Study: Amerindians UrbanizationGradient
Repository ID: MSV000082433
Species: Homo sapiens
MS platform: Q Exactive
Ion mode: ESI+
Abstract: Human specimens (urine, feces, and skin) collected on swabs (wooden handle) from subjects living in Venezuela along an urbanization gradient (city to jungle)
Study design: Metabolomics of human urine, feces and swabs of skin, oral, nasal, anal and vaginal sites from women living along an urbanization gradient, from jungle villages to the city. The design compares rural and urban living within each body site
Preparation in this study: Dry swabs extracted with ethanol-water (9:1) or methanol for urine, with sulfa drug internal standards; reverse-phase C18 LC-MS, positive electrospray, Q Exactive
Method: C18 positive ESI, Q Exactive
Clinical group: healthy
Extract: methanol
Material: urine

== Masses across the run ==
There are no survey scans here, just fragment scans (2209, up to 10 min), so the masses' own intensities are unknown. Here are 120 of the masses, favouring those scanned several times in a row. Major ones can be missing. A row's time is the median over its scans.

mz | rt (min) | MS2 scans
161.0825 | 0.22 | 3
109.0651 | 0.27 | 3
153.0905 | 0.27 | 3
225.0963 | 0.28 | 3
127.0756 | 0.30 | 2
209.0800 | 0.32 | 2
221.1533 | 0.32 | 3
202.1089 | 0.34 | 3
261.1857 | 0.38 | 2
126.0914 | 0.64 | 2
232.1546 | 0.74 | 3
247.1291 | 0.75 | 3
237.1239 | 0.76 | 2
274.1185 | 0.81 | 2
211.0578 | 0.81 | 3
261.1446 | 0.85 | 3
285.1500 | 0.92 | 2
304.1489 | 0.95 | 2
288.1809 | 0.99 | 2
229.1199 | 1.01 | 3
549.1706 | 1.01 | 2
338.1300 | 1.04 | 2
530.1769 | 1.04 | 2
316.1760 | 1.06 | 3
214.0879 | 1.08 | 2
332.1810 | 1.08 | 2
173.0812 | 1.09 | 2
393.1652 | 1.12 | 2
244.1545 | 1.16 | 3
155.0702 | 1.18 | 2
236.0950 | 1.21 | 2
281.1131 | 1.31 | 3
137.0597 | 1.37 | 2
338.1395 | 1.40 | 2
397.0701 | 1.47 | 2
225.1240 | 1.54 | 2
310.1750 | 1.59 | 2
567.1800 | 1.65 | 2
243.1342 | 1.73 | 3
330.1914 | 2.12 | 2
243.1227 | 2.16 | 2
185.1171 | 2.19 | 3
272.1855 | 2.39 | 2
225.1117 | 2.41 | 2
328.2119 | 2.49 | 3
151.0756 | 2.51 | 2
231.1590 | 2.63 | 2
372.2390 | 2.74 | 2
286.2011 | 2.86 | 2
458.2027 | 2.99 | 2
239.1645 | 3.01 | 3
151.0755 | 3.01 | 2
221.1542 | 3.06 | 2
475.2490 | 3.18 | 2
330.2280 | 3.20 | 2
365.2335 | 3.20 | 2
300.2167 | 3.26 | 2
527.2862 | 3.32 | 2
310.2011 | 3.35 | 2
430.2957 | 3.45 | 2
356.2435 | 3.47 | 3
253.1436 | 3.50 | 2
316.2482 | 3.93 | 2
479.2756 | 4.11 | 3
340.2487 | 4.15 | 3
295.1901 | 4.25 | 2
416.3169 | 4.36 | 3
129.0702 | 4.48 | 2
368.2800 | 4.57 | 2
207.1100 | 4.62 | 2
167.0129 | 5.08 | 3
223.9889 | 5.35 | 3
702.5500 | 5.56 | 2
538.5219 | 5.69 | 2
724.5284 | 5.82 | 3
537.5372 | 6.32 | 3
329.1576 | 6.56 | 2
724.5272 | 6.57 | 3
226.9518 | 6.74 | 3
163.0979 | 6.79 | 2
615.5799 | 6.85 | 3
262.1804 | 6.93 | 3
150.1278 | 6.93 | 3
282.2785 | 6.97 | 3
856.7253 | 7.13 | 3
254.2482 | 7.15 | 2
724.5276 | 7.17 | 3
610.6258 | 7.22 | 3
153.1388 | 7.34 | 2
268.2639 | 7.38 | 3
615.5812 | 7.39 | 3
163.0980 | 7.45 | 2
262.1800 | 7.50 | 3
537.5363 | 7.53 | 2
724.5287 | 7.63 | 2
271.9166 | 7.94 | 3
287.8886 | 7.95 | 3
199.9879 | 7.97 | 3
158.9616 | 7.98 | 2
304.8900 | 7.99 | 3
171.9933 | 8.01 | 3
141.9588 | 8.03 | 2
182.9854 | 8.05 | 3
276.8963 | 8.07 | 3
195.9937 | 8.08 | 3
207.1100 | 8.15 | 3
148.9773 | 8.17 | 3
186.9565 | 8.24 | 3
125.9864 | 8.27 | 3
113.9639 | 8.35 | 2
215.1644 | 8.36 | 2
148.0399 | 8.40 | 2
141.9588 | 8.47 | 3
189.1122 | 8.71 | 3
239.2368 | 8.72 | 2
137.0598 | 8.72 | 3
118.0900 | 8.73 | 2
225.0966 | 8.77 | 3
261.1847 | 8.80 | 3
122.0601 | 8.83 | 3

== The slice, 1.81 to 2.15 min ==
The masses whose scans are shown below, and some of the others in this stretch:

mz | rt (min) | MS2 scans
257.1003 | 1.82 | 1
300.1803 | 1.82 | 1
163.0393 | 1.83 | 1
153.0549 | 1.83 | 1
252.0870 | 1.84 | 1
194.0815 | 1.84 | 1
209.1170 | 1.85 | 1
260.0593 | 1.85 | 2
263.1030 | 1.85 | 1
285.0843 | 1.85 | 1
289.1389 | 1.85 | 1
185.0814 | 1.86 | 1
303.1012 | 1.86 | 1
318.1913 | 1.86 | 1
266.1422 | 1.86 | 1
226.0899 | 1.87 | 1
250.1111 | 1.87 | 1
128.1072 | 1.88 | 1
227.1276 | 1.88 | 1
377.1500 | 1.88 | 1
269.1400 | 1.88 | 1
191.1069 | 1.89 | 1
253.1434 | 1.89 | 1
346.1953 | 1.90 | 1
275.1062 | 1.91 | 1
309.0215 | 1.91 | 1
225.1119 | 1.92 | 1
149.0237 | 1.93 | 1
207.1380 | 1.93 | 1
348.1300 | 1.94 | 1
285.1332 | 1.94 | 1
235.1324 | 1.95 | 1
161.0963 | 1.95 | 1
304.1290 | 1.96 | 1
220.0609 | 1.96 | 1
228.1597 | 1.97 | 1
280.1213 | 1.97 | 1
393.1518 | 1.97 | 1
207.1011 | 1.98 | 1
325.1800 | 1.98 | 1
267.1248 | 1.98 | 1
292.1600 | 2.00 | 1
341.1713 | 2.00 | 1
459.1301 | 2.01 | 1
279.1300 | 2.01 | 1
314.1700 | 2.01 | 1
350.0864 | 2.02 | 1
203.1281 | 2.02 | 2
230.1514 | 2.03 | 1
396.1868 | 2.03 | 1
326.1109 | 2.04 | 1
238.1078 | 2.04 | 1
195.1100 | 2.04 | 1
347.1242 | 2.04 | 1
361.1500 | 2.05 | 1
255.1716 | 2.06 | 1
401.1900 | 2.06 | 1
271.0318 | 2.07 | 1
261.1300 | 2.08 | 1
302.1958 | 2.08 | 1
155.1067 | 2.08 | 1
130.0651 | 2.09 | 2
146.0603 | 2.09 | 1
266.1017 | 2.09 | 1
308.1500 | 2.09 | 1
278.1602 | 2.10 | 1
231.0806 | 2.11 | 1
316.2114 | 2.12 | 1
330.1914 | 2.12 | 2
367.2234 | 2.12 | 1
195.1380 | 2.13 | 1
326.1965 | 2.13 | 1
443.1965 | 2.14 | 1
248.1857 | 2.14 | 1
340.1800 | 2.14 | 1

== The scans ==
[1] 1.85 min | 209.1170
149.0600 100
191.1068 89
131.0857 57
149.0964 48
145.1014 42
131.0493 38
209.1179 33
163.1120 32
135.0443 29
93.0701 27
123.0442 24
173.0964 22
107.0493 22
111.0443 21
Composition C12H17O3+; not identified further. Estimated probability 0.91.
Assigned peaks:
93.0701 C7H9+
107.0493 C7H7O+
111.0443 C6H7O2+ (loss of C6H10O)
123.0442 C7H7O2+ (loss of C5H10O)
131.0493 C9H7O+
131.0857 C10H11+ (loss of C2H6O3)
135.0443 C8H7O2+ (loss of C4H10O)
145.1014 C11H13+ (loss of CH2O2 + H2O)
149.0600 C9H9O2+ (loss of C3H8O)
149.0964 C10H13O+ (loss of C2H4O2)
163.1120 C11H15O+ (loss of CH2O2)
173.0964 C12H13O+ (loss of 2 H2O)
191.1068 C12H15O2+ (loss of H2O)
209.1179 C12H17O3+ precursor

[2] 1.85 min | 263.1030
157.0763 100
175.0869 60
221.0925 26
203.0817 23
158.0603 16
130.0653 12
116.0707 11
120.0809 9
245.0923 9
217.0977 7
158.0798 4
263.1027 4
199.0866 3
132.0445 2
Likely formula C13H14N2O4 ([M+H]+, ion C13H15N2O4+). Estimated probability 0.99.
Assigned peaks:
116.0707 C5H10NO2+
120.0809 C8H10N+
130.0653 C9H8N+
157.0763 C10H9N2+
158.0603 C10H8NO+
175.0869 C10H11N2O+ (loss of C3H4O3)
203.0817 C11H11N2O2+ (loss of C2H4O2)
217.0977 C12H13N2O2+ (loss of CH2O2)
221.0925 C11H13N2O3+ (loss of C2H2O)
245.0923 C13H13N2O3+ (loss of H2O)
263.1027 C13H15N2O4+ precursor
Candidates for C13H14N2O4 [M+H]+, with the chance of each:
CC(=O)N1C(C(=O)O)CC2(O)c3ccccc3NC12 0.40
2-acetamido-3-(2-oxo-1,3-dihydroindol-3-yl)propanoic acid, CC(=O)NC(CC1C(=O)Nc2ccccc21)C(=O)O 0.16
not listed 0.44

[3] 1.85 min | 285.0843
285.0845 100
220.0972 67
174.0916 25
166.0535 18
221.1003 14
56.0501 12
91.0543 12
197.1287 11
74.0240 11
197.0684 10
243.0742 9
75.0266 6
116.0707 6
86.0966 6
Elutes with scan 2, and the two masses fit one molecule, C13H14N2O4, as [M+H]+ there and [M+Na]+ here. The ion is then C13H14N2NaO4+.
Assigned peaks:
56.0501 C3H6N+
74.0240 C2H4NO2+
91.0543 C7H7+
116.0707 C5H10NO2+
166.0535 C11H6N2+•
174.0916 C11H12NO+
197.0684 C10H10N2NaO+ (loss of C3H4O3)
220.0972 C12H14NO3+ (loss of CNNaO)
243.0742 C11H12N2NaO3+ (loss of C2H2O)
285.0845 C13H14N2NaO4+ precursor

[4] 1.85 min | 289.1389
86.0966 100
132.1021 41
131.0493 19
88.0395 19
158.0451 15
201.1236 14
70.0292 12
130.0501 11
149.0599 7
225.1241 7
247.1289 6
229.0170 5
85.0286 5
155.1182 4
Likely formula C12H20N2O6 ([M+H]+, ion C12H21N2O6+). Estimated probability 0.96. Class: Carboxylic acids and derivatives.
Assigned peaks:
70.0292 C3H4NO+
85.0286 C4H5O2+
86.0966 C5H12N+
88.0395 C3H6NO2+
130.0501 C5H8NO3+
131.0493 C9H7O+
132.1021 C6H14NO2+
149.0599 C9H9O2+
155.1182 C8H15N2O+
158.0451 C6H8NO4+
201.1236 C9H17N2O3+ (loss of C3H4O3)
225.1241 C11H17N2O3+ (loss of CH2O2 + H2O)
247.1289 C10H19N2O5+ (loss of C2H2O)

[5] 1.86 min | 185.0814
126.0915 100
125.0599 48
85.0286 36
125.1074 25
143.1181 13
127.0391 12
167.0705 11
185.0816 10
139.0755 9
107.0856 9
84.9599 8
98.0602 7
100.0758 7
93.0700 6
Composition C9H13O4+; not identified further. Much of the strong signal is not assigned to this ion.

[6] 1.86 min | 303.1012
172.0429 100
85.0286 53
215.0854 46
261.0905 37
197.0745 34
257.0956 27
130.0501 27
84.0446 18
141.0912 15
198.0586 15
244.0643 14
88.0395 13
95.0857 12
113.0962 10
Likely formula C12H18N2O5S ([M+H]+, ion C12H19N2O5S+). Estimated probability 0.87. Class: Carboxylic acids and derivatives.
Assigned peaks:
84.0446 C4H6NO+
85.0286 C4H5O2+
88.0395 C3H6NO2+
95.0857 C7H11+
113.0962 C7H13O+
130.0501 C5H8NO3+
141.0912 C8H13O2+
172.0429 C7H10NO2S+
197.0745 C9H13N2OS+
198.0586 C9H12NO2S+
215.0854 C9H15N2O2S+ (loss of C3H4O3)
244.0643 C10H14NO4S+ (loss of C2H5NO)
257.0956 C11H17N2O3S+ (loss of CH2O2)
261.0905 C10H17N2O4S+ (loss of C2H2O)

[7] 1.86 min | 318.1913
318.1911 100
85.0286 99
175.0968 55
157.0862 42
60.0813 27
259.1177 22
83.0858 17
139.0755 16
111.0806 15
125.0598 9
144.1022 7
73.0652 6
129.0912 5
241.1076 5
A weak lead: CAR 8:1;O2, C15H27NO6, [M+H]+. Estimated probability 0.52.
Assigned peaks:
60.0813 C3H10N+
73.0652 C4H9O+
83.0858 C6H11+
85.0286 C4H5O2+
111.0806 C7H11O+
125.0598 C7H9O2+
129.0912 C7H13O2+
139.0755 C8H11O2+
144.1022 C7H14NO2+
157.0862 C8H13O3+
175.0968 C8H15O4+
241.1076 C12H17O5+
259.1177 C12H19O6+ (loss of C3H9N)
318.1911 C15H28NO6+ precursor

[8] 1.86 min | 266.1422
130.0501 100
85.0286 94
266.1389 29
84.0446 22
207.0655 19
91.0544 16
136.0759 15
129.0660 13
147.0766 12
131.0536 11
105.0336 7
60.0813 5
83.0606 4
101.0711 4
Low-mass fragments fit 91.0544 C7H7+, 60.0813 C3H10N+. Commonly read as 91.0544 (benzyl or tropylium), though other structures fit. Tentative formulas, best first: C11H24NO4S+ 0.48.

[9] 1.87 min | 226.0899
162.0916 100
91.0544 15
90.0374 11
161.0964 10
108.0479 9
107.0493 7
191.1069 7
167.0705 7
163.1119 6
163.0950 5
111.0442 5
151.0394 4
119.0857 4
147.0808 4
Likely formula C11H15NO2S ([M+H]+, ion C11H16NO2S+). Estimated probability 0.96. Class: Benzene and substituted derivatives.
Assigned peaks:
90.0374 C3H8NS+
91.0544 C7H7+
107.0493 C7H7O+
108.0479 C3H10NOS+
111.0442 C6H7O2+
119.0857 C9H11+
147.0808 C10H11O+ (loss of CH5NOS)
161.0964 C11H13O+ (loss of H3NOS)
162.0916 C10H12NO+ (loss of CH4OS)
163.1119 C11H15O+ (loss of HNOS)
Candidates for C11H15NO2S [M+H]+, with the chance of each:
CS(=O)CCNC(=O)Cc1ccccc1 (in silico) 0.17
not listed 0.83

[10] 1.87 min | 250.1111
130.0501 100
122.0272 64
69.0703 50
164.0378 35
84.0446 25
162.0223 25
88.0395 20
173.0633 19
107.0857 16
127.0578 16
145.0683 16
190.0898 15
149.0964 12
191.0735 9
Likely formula C10H19NO4S ([M+H]+, ion C10H20NO4S+). Estimated probability 0.95. Class: Carboxylic acids and derivatives.
Assigned peaks:
69.0703 C5H9+
84.0446 C4H6NO+
88.0395 C3H6NO2+
107.0857 C8H11+
122.0272 C3H8NO2S+
127.0578 C7H11S+
130.0501 C5H8NO3+
145.0683 C7H13OS+
149.0964 C10H13O+
162.0223 C5H8NO3S+ (loss of C5H12O)
164.0378 C5H10NO3S+ (loss of C5H10O)
173.0633 C8H13O2S+ (loss of C2H7NO2)
190.0898 C8H16NO2S+ (loss of C2H4O2)
191.0735 C8H15O3S+ (loss of C2H5NO)

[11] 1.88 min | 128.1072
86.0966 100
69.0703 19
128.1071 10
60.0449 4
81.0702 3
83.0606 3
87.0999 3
Composition C7H14NO+; not identified further. Estimated probability 0.99.
Assigned peaks:
69.0703 C5H9+ (loss of C2H5NO)
86.0966 C5H12N+ (loss of C2H2O)
128.1071 C7H14NO+ precursor
Candidates for C7H13NO [M+H]+, with the chance of each:
N-pent-4-enylacetamide, C=CCCCNC(C)=O 0.16
N-[(E)-pent-2-en-2-yl]acetamide, CCC=C(C)NC(C)=O 0.03
not listed 0.81

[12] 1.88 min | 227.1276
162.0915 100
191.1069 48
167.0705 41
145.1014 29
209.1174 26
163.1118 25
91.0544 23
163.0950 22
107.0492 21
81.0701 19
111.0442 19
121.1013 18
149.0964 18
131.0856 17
Likely formula C12H18O4 ([M+H]+, ion C12H19O4+). Estimated probability 0.92.
Assigned peaks:
81.0701 C6H9+
91.0544 C7H7+
107.0492 C7H7O+
111.0442 C6H7O2+
121.1013 C9H13+
131.0856 C10H11+
145.1014 C11H13+
149.0964 C10H13O+ (loss of C2H6O3)
163.1118 C11H15O+ (loss of CH2O2 + H2O)
167.0705 C9H11O3+ (loss of C3H8O)
191.1069 C12H15O2+ (loss of 2 H2O)
209.1174 C12H17O3+ (loss of H2O)

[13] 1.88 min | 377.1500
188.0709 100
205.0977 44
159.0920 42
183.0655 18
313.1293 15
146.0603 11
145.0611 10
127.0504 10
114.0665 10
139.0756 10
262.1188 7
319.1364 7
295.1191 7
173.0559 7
Low-mass fragments fit 173.0559 C6H9N2O4+, 159.0920 C10H11N2+, 145.0611 C5H9N2O3+, 127.0504 C5H7N2O2+, 114.0665 C4H8N3O+. Commonly read as 159.0920 (tryptophan immonium), though other structures fit. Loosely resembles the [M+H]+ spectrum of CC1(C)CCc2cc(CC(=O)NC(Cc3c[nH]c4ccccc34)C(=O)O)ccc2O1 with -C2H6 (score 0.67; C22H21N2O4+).

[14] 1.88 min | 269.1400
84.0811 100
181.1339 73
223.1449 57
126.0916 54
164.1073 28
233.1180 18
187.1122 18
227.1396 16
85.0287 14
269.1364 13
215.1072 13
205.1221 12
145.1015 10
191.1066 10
Precursor loses 2 H2O to 233.1180. Low-mass fragments fit 164.1073 C10H14NO+, 145.1015 C11H13+, 126.0916 C7H12NO+, 85.0287 C4H5O2+, 84.0811 C5H10N+. Commonly read as 84.0811 (lysine or pipecolate immonium), though other structures fit.

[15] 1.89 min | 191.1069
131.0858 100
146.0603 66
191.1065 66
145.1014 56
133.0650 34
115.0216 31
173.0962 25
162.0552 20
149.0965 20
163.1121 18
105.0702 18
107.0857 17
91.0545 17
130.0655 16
Composition C12H15O2+; not identified further. Estimated probability 1.00.
Assigned peaks:
91.0545 C7H7+
105.0702 C8H9+ (loss of C4H6O2)
107.0857 C8H11+ (loss of C4H4O2)
131.0858 C10H11+ (loss of C2H4O2)
133.0650 C9H9O+ (loss of C3H6O)
145.1014 C11H13+ (loss of CH2O2)
149.0965 C10H13O+ (loss of C2H2O)
163.1121 C11H15O+ (loss of CO)
173.0962 C12H13O+ (loss of H2O)
191.1065 C12H15O2+ precursor
Candidates, with the chance of each:
Ligustilide, CCCC=C1OC(=O)C2=C1CCC=C2 as [M+H]+ 0.08
2-[4-oxo-5-[(Z)-pent-2-enyl]cyclopent-2-en-1-yl]acetic acid, CCC=CCC1C(=O)C=CC1CC(=O)O as [M+H-H2O]+ 0.04
not listed 0.88

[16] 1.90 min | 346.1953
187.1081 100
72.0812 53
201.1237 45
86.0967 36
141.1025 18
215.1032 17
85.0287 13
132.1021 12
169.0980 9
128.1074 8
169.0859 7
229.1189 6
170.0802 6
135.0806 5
Likely formula C15H27N3O6 ([M+H]+, ion C15H28N3O6+). Estimated probability 0.95.
Assigned peaks:
72.0812 C4H10N+
85.0287 C4H5O2+
86.0967 C5H12N+
128.1074 C7H14NO+
132.1021 C6H14NO2+
135.0806 C9H11O+
141.1025 C7H13N2O+
169.0859 C9H13O3+
169.0980 C8H13N2O2+
187.1081 C8H15N2O3+
201.1237 C9H17N2O3+
215.1032 C9H15N2O4+
229.1189 C10H17N2O4+
Candidates for C15H27N3O6 [M+H]+, with the chance of each:
Val-Asp-Ile, CCC(C)C(NC(=O)C(CC(=O)O)NC(=O)C(N)C(C)C)C(=O)O 0.09
Val-Asp-Leu, CC(C)CC(NC(=O)C(CC(=O)O)NC(=O)C(N)C(C)C)C(=O)O 0.07
not listed 0.84

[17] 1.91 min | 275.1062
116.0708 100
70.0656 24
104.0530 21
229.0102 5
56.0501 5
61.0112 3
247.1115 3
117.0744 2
Likely formula C11H18N2O4S ([M+H]+, ion C11H19N2O4S+). Estimated probability 1.00. Class: Carboxylic acids and derivatives.
Assigned peaks:
56.0501 C3H6N+
70.0656 C4H8N+
104.0530 C4H10NS+
116.0708 C5H10NO2+
Candidates for C11H18N2O4S [M+H]+, with the chance of each:
CSCCC(NC=O)C(=O)N1CCCC1C(=O)O (in silico) 0.23
not listed 0.77

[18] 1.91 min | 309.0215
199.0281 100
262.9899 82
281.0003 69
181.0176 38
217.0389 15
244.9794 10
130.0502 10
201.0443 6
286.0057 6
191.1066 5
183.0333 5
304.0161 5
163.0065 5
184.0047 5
Likely calcium adduct ion: CaC11H13N2O4S+. Estimated probability 0.67.

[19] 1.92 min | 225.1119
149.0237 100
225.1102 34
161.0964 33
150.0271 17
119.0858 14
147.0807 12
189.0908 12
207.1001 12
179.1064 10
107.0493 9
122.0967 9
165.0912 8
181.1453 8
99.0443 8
Composition C12H17O4+; not identified further. A better scan would help confirm this. Much of the strong signal is not assigned to this ion.

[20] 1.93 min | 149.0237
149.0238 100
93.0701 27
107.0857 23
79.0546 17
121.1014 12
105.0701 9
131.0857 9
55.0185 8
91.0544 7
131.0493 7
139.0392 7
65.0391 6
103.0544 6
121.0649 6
Composition C8H5O3+; not identified further. A better scan would help confirm this.

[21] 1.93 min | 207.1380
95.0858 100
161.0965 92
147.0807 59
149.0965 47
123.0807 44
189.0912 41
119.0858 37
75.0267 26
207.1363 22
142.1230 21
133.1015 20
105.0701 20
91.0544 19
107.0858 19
Composition C13H19O2+; not identified further. Estimated probability 1.00.
Assigned peaks:
91.0544 C7H7+
95.0858 C7H11+
105.0701 C8H9+
107.0858 C8H11+
119.0858 C9H11+ (loss of C4H8O2)
123.0807 C8H11O+ (loss of C5H8O)
133.1015 C10H13+ (loss of C3H6O2)
147.0807 C10H11O+ (loss of C3H8O)
149.0965 C10H13O+ (loss of C3H6O)
161.0965 C11H13O+ (loss of C2H6O)
207.1363 C13H19O2+ precursor
Candidates for C13H18O2 [M+H]+, with the chance of each:
4-Oxo-b-ionone, CC(=O)C=CC1=C(C)C(=O)CCC1(C)C 0.08
3,5,5-trimethyl-4-[(E)-3-oxobut-1-enyl]cyclohex-2-en-1-one, CC(=O)C=CC1C(C)=CC(=O)CC1(C)C 0.05
not listed 0.87

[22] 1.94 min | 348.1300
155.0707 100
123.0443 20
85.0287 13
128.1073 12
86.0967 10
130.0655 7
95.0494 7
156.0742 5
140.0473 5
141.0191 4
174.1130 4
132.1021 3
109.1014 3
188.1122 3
Likely formula C14H18O9 ([M+NH4]+, ion C14H22NO9+). Estimated probability 0.96.
Assigned peaks:
85.0287 C4H5O2+
95.0494 C6H7O+
123.0443 C7H7O2+
155.0707 C8H11O3+

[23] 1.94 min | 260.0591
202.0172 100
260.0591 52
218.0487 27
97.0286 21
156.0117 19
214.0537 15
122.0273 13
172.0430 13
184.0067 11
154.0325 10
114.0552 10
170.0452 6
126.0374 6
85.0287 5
Likely formula C10H13NO5S ([M+H]+, ion C10H14NO5S+). Estimated probability 0.82. Class: Carboxylic acids and derivatives.
Assigned peaks:
85.0287 C4H5O2+
97.0286 C5H5O2+
114.0552 C5H8NO2+
122.0273 C3H8NO2S+
126.0374 C6H8NS+
154.0325 C7H8NOS+
156.0117 C6H6NO2S+
170.0452 C7H8NO4+ (loss of C3H6OS)
172.0430 C7H10NO2S+ (loss of C3H4O3)
184.0067 C7H6NO3S+ (loss of C3H8O2)
202.0172 C7H8NO4S+ (loss of C3H6O)
214.0537 C9H12NO3S+ (loss of CH2O2)
218.0487 C8H12NO4S+ (loss of C2H2O)
260.0591 C10H14NO5S+ precursor

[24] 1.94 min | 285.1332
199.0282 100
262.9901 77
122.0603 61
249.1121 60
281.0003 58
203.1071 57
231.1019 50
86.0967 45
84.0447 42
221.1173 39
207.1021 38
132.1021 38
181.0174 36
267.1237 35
Precursor loses H2O to 267.1237, 2 H2O to 249.1121, 3 H2O to 231.1019, CH2O2 + H2O to 221.1173. Low-mass fragments fit 132.1021 C6H14NO2+, 122.0603 C7H8NO+, 86.0967 C5H12N+, 84.0447 C4H6NO+. Commonly read as 86.0967 (leucine or isoleucine immonium), 84.0447 (glutamate or glutamine fragment), though other structures fit.

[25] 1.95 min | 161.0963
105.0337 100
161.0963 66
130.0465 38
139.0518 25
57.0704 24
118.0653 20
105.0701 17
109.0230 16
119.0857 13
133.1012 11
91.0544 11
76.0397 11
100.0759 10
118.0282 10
Composition C11H13O+; not identified further. Estimated probability 1.00.
Assigned peaks:
57.0704 C4H9+
91.0544 C7H7+ (loss of C4H6O)
105.0337 C7H5O+ (loss of C4H8)
105.0701 C8H9+ (loss of C3H4O)
119.0857 C9H11+ (loss of C2H2O)
133.1012 C10H13+ (loss of CO)
161.0963 C11H13O+ precursor

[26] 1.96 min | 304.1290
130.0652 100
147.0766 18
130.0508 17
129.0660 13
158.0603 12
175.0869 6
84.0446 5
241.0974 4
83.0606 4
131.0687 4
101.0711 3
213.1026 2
[M+H]+ of C15H17N3O4, probably indol-3-ylacetylglutamine, NC(=O)CCC(NC(=O)Cc1c[nH]c2ccccc12)C(=O)O. Estimated probability 0.72. Class: Carboxylic acids and derivatives.
Assigned peaks:
84.0446 C4H6NO+
129.0660 C5H9N2O2+
130.0508 C5H8NO3+
130.0652 C9H8N+ indolylmethyl (quinolinium)
147.0766 C5H11N2O3+
158.0603 C10H8NO+
175.0869 C10H11N2O+
241.0974 C14H13N2O2+ (loss of CH5NO2)
Candidates for C15H17N3O4 [M+H]+, with the chance of each:
indol-3-ylacetylglutamine, NC(=O)CCC(NC(=O)Cc1c[nH]c2ccccc12)C(=O)O 0.72
not listed 0.28

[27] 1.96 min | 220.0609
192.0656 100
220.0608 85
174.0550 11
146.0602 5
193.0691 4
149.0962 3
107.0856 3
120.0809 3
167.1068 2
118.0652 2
Likely formula C11H9NO4 ([M+H]+, ion C11H10NO4+). Estimated probability 0.98. Class: Quinolines and derivatives.
Assigned peaks:
146.0602 C9H8NO+ (loss of C2H2O3)
174.0550 C10H8NO2+ (loss of CH2O2)
192.0656 C10H10NO3+ (loss of CO)
220.0608 C11H10NO4+ precursor
Candidates for C11H9NO4 [M+H]+, with the chance of each:
4-hydroxy-8-methoxyquinoline-2-carboxylic acid, COc1cccc2c(O)cc(C(=O)O)nc12 0.21
3-hydroxy-1-methyl-4-oxoquinoline-2-carboxylic acid, Cn1c(C(=O)O)c(O)c(=O)c2ccccc21 0.03
not listed 0.76

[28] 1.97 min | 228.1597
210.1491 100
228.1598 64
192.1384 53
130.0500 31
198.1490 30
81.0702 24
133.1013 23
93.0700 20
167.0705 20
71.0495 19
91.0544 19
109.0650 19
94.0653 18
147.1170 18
Composition C12H22NO3+; not identified further. Estimated probability 1.00.
Assigned peaks:
71.0495 C4H7O+
81.0702 C6H9+
91.0544 C7H7+
93.0700 C7H9+
94.0653 C6H8N+
109.0650 C7H9O+
130.0500 C5H8NO3+ (loss of C7H14)
133.1013 C10H13+
147.1170 C11H15+
192.1384 C12H18NO+ (loss of 2 H2O)
198.1490 C11H20NO2+ (loss of CH2O)
210.1491 C12H20NO2+ (loss of H2O)
228.1598 C12H22NO3+ precursor

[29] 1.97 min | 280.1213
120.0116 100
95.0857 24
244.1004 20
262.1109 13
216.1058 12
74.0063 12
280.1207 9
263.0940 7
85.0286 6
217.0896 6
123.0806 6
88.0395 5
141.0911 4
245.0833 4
Likely formula C11H21NO5S ([M+H]+, ion C11H22NO5S+). Estimated probability 0.99. Class: Carboxylic acids and derivatives.
Assigned peaks:
74.0063 C2H4NS+
85.0286 C4H5O2+
88.0395 C3H6NO2+
95.0857 C7H11+
120.0116 C3H6NO2S+
123.0806 C8H11O+
141.0911 C8H13O2+
216.1058 C10H18NO2S+ (loss of CH2O2 + H2O)
217.0896 C10H17O3S+ (loss of CH5NO2)
244.1004 C11H18NO3S+ (loss of 2 H2O)
262.1109 C11H20NO4S+ (loss of H2O)
263.0940 C11H19O5S+ (loss of NH3)
280.1207 C11H22NO5S+ precursor
Candidates for C11H21NO5S [M+H]+, with the chance of each:
CCCCCC(O)C(SCC(N)C(=O)O)C(=O)O (in silico) 0.15
not listed 0.85

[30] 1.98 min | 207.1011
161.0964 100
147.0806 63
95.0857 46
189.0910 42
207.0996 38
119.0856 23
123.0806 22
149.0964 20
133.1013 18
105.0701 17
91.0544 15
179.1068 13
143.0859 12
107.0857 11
Composition C12H15O3+; not identified further. Estimated probability 1.00.
Assigned peaks:
91.0544 C7H7+
95.0857 C7H11+
105.0701 C8H9+
107.0857 C8H11+
119.0856 C9H11+ (loss of C3H4O3)
123.0806 C8H11O+ (loss of C4H4O2)
133.1013 C10H13+ (loss of C2H2O3)
143.0859 C11H11+ (loss of CH2O2 + H2O)
147.0806 C10H11O+ (loss of C2H4O2)
149.0964 C10H13O+ (loss of C2H2O2)
161.0964 C11H13O+ (loss of CH2O2)
179.1068 C11H15O2+ (loss of CO)
189.0910 C12H13O2+ (loss of H2O)
207.0996 C12H15O3+ precursor

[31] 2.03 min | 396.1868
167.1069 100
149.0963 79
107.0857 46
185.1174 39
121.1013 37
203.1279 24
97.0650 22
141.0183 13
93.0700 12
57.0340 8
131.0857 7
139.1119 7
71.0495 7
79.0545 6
Likely formula C16H26O10 ([M+NH4]+, ion C16H30NO10+). Estimated probability 0.99.
Assigned peaks:
57.0340 C3H5O+
71.0495 C4H7O+
79.0545 C6H7+
93.0700 C7H9+
97.0650 C6H9O+
107.0857 C8H11+
121.1013 C9H13+
131.0857 C10H11+
139.1119 C9H15O+
141.0183 C6H5O4+
149.0963 C10H13O+
167.1069 C10H15O2+
185.1174 C10H17O3+
203.1279 C10H19O4+

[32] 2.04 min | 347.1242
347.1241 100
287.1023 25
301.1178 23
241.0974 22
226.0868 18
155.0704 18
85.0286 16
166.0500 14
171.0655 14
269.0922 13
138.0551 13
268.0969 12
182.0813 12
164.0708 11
Likely formula C17H18N2O6 ([M+H]+, ion C17H19N2O6+). Estimated probability 0.82.
Assigned peaks:
85.0286 C4H5O2+
138.0551 C7H8NO2+
155.0704 C8H11O3+
164.0708 C9H10NO2+
166.0500 C8H8NO3+
171.0655 C8H11O4+
182.0813 C9H12NO3+
226.0868 C14H12NO2+
241.0974 C14H13N2O2+
268.0969 C16H14NO3+ (loss of CH5NO3)
269.0922 C15H13N2O3+ (loss of C2H6O3)
287.1023 C15H15N2O4+ (loss of C2H4O2)
301.1178 C16H17N2O4+ (loss of CH2O2)
347.1241 C17H19N2O6+ precursor
Candidates for C17H18N2O6 [M+H]+, with the chance of each:
O=Cc1cc(CCC(=O)O)c(Cc2[nH]c(C=O)cc2CCC(=O)O)[nH]1 0.09
Miraxanthin V, O=C(O)C1=CC(=CC=NCCc2ccc(O)c(O)c2)CC(C(=O)O)N1 0.07
not listed 0.84

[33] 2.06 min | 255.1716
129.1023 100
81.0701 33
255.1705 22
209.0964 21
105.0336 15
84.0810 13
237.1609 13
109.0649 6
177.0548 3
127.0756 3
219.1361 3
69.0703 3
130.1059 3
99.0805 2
Likely formula C13H22N2O3 ([M+H]+, ion C13H23N2O3+). Estimated probability 0.73.
Assigned peaks:
81.0701 C6H9+
84.0810 C5H10N+
105.0336 C7H5O+
109.0649 C7H9O+
129.1023 C6H13N2O+
237.1609 C13H21N2O2+ (loss of H2O)
255.1705 C13H23N2O3+ precursor

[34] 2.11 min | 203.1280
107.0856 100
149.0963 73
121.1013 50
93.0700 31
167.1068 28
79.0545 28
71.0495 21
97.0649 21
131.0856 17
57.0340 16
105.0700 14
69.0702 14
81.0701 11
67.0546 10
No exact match. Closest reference: 10-Hydroxydecanoic acid, O=C(O)CCCCCCCCCO ([M+H]+ 189.1485), shifted by +13.9793 (+O -H2). That gives C10H18O4 ([M+H]+). The formula is firmer than the structure.
Assigned peaks:
57.0340 C3H5O+
67.0546 C5H7+
69.0702 C5H9+
71.0495 C4H7O+
79.0545 C6H7+
81.0701 C6H9+
93.0700 C7H9+
97.0649 C6H9O+
107.0856 C8H11+
149.0963 C10H13O+ (loss of 3 H2O)
167.1068 C10H15O2+ (loss of 2 H2O)

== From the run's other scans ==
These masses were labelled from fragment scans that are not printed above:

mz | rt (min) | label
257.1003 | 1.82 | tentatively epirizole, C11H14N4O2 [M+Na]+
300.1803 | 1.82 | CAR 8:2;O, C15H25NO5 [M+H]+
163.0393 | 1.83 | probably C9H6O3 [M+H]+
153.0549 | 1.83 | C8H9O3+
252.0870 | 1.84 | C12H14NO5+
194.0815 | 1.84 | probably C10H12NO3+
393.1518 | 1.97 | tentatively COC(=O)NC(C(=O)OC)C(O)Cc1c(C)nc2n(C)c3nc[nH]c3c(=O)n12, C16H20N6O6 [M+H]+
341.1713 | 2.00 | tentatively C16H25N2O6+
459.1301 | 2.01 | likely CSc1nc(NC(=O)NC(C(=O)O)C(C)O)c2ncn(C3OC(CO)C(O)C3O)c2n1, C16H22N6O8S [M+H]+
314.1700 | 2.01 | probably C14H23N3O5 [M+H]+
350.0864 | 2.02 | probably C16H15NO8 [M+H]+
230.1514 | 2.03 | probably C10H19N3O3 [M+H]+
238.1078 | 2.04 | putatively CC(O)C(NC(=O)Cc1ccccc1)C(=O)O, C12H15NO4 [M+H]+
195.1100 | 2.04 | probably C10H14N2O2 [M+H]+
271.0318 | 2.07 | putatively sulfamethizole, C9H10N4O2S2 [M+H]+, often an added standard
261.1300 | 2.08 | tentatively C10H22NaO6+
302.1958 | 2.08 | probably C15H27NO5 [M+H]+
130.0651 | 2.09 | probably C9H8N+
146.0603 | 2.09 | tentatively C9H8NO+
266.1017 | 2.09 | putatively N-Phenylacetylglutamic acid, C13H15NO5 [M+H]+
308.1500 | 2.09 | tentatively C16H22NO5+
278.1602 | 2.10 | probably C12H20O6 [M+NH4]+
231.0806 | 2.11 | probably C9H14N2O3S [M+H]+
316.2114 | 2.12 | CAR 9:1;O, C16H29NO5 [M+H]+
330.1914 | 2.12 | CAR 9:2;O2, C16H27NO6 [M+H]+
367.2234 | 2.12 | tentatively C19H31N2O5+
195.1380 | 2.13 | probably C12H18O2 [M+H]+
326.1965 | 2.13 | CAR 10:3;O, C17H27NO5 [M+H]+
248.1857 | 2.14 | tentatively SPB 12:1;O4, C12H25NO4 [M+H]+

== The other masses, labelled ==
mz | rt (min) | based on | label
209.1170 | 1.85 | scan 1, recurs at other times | C12H17O3+ (perhaps background, or a peak's tail)
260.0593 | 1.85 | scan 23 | probably C10H13NO5S [M+H]+
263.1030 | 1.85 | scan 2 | probably C13H14N2O4 [M+H]+
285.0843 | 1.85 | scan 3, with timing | probably [M+Na]+ of the molecule that gives 263.1030 (C13H14N2O4)
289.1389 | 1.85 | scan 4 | probably C12H20N2O6 [M+H]+
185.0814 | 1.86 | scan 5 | probably C9H13O4+ (the spectrum may be mixed)
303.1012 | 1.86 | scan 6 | probably C12H18N2O5S [M+H]+
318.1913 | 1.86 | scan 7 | tentatively CAR 8:1;O2, C15H27NO6 [M+H]+
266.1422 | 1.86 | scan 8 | unknown
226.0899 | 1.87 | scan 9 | probably C11H15NO2S [M+H]+
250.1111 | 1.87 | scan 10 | probably C10H19NO4S [M+H]+
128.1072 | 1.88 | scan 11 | C7H14NO+
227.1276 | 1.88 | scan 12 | probably C12H18O4 [M+H]+
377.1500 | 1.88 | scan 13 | unknown
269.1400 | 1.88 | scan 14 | unknown
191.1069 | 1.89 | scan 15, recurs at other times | C12H15O2+ (perhaps background, or a peak's tail)
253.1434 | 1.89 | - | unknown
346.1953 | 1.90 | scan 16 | probably C15H27N3O6 [M+H]+
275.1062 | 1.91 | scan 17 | probably C11H18N2O4S [M+H]+
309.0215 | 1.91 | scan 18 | probably a calcium adduct ion
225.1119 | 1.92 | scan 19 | probably C12H17O4+ (the spectrum may be mixed)
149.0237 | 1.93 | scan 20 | probably C8H5O3+
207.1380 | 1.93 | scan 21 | C13H19O2+
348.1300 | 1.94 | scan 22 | probably C14H18O9 [M+NH4]+
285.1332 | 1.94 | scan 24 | unknown
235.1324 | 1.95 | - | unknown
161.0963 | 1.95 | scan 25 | C11H13O+
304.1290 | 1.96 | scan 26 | likely indol-3-ylacetylglutamine, C15H17N3O4 [M+H]+
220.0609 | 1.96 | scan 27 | probably C11H9NO4 [M+H]+
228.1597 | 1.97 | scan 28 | C12H22NO3+
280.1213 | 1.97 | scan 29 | probably C11H21NO5S [M+H]+
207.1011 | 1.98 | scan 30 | C12H15O3+
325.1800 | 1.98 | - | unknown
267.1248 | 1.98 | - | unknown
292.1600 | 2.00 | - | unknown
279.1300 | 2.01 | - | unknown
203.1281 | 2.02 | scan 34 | probably C10H18O4 [M+H]+
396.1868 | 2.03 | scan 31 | probably C16H26O10 [M+NH4]+
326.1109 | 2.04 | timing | probably [M+Na]+ of the molecule that gives 304.1290 (likely indol-3-ylacetylglutamine)
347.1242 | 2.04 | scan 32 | probably C17H18N2O6 [M+H]+
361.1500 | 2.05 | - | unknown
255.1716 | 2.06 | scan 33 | probably C13H22N2O3 [M+H]+
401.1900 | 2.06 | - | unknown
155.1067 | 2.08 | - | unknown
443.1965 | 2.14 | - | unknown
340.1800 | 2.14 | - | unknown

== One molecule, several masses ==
- At 1.85 min, 2 masses probably come from one molecule, C13H14N2O4: 263.1030 [M+H]+ and 285.0843 [M+Na]+.
- At 1.96 min, 2 masses probably come from one molecule, likely indol-3-ylacetylglutamine (C15H17N3O4): 304.1290 [M+H]+ and 326.1109 [M+Na]+.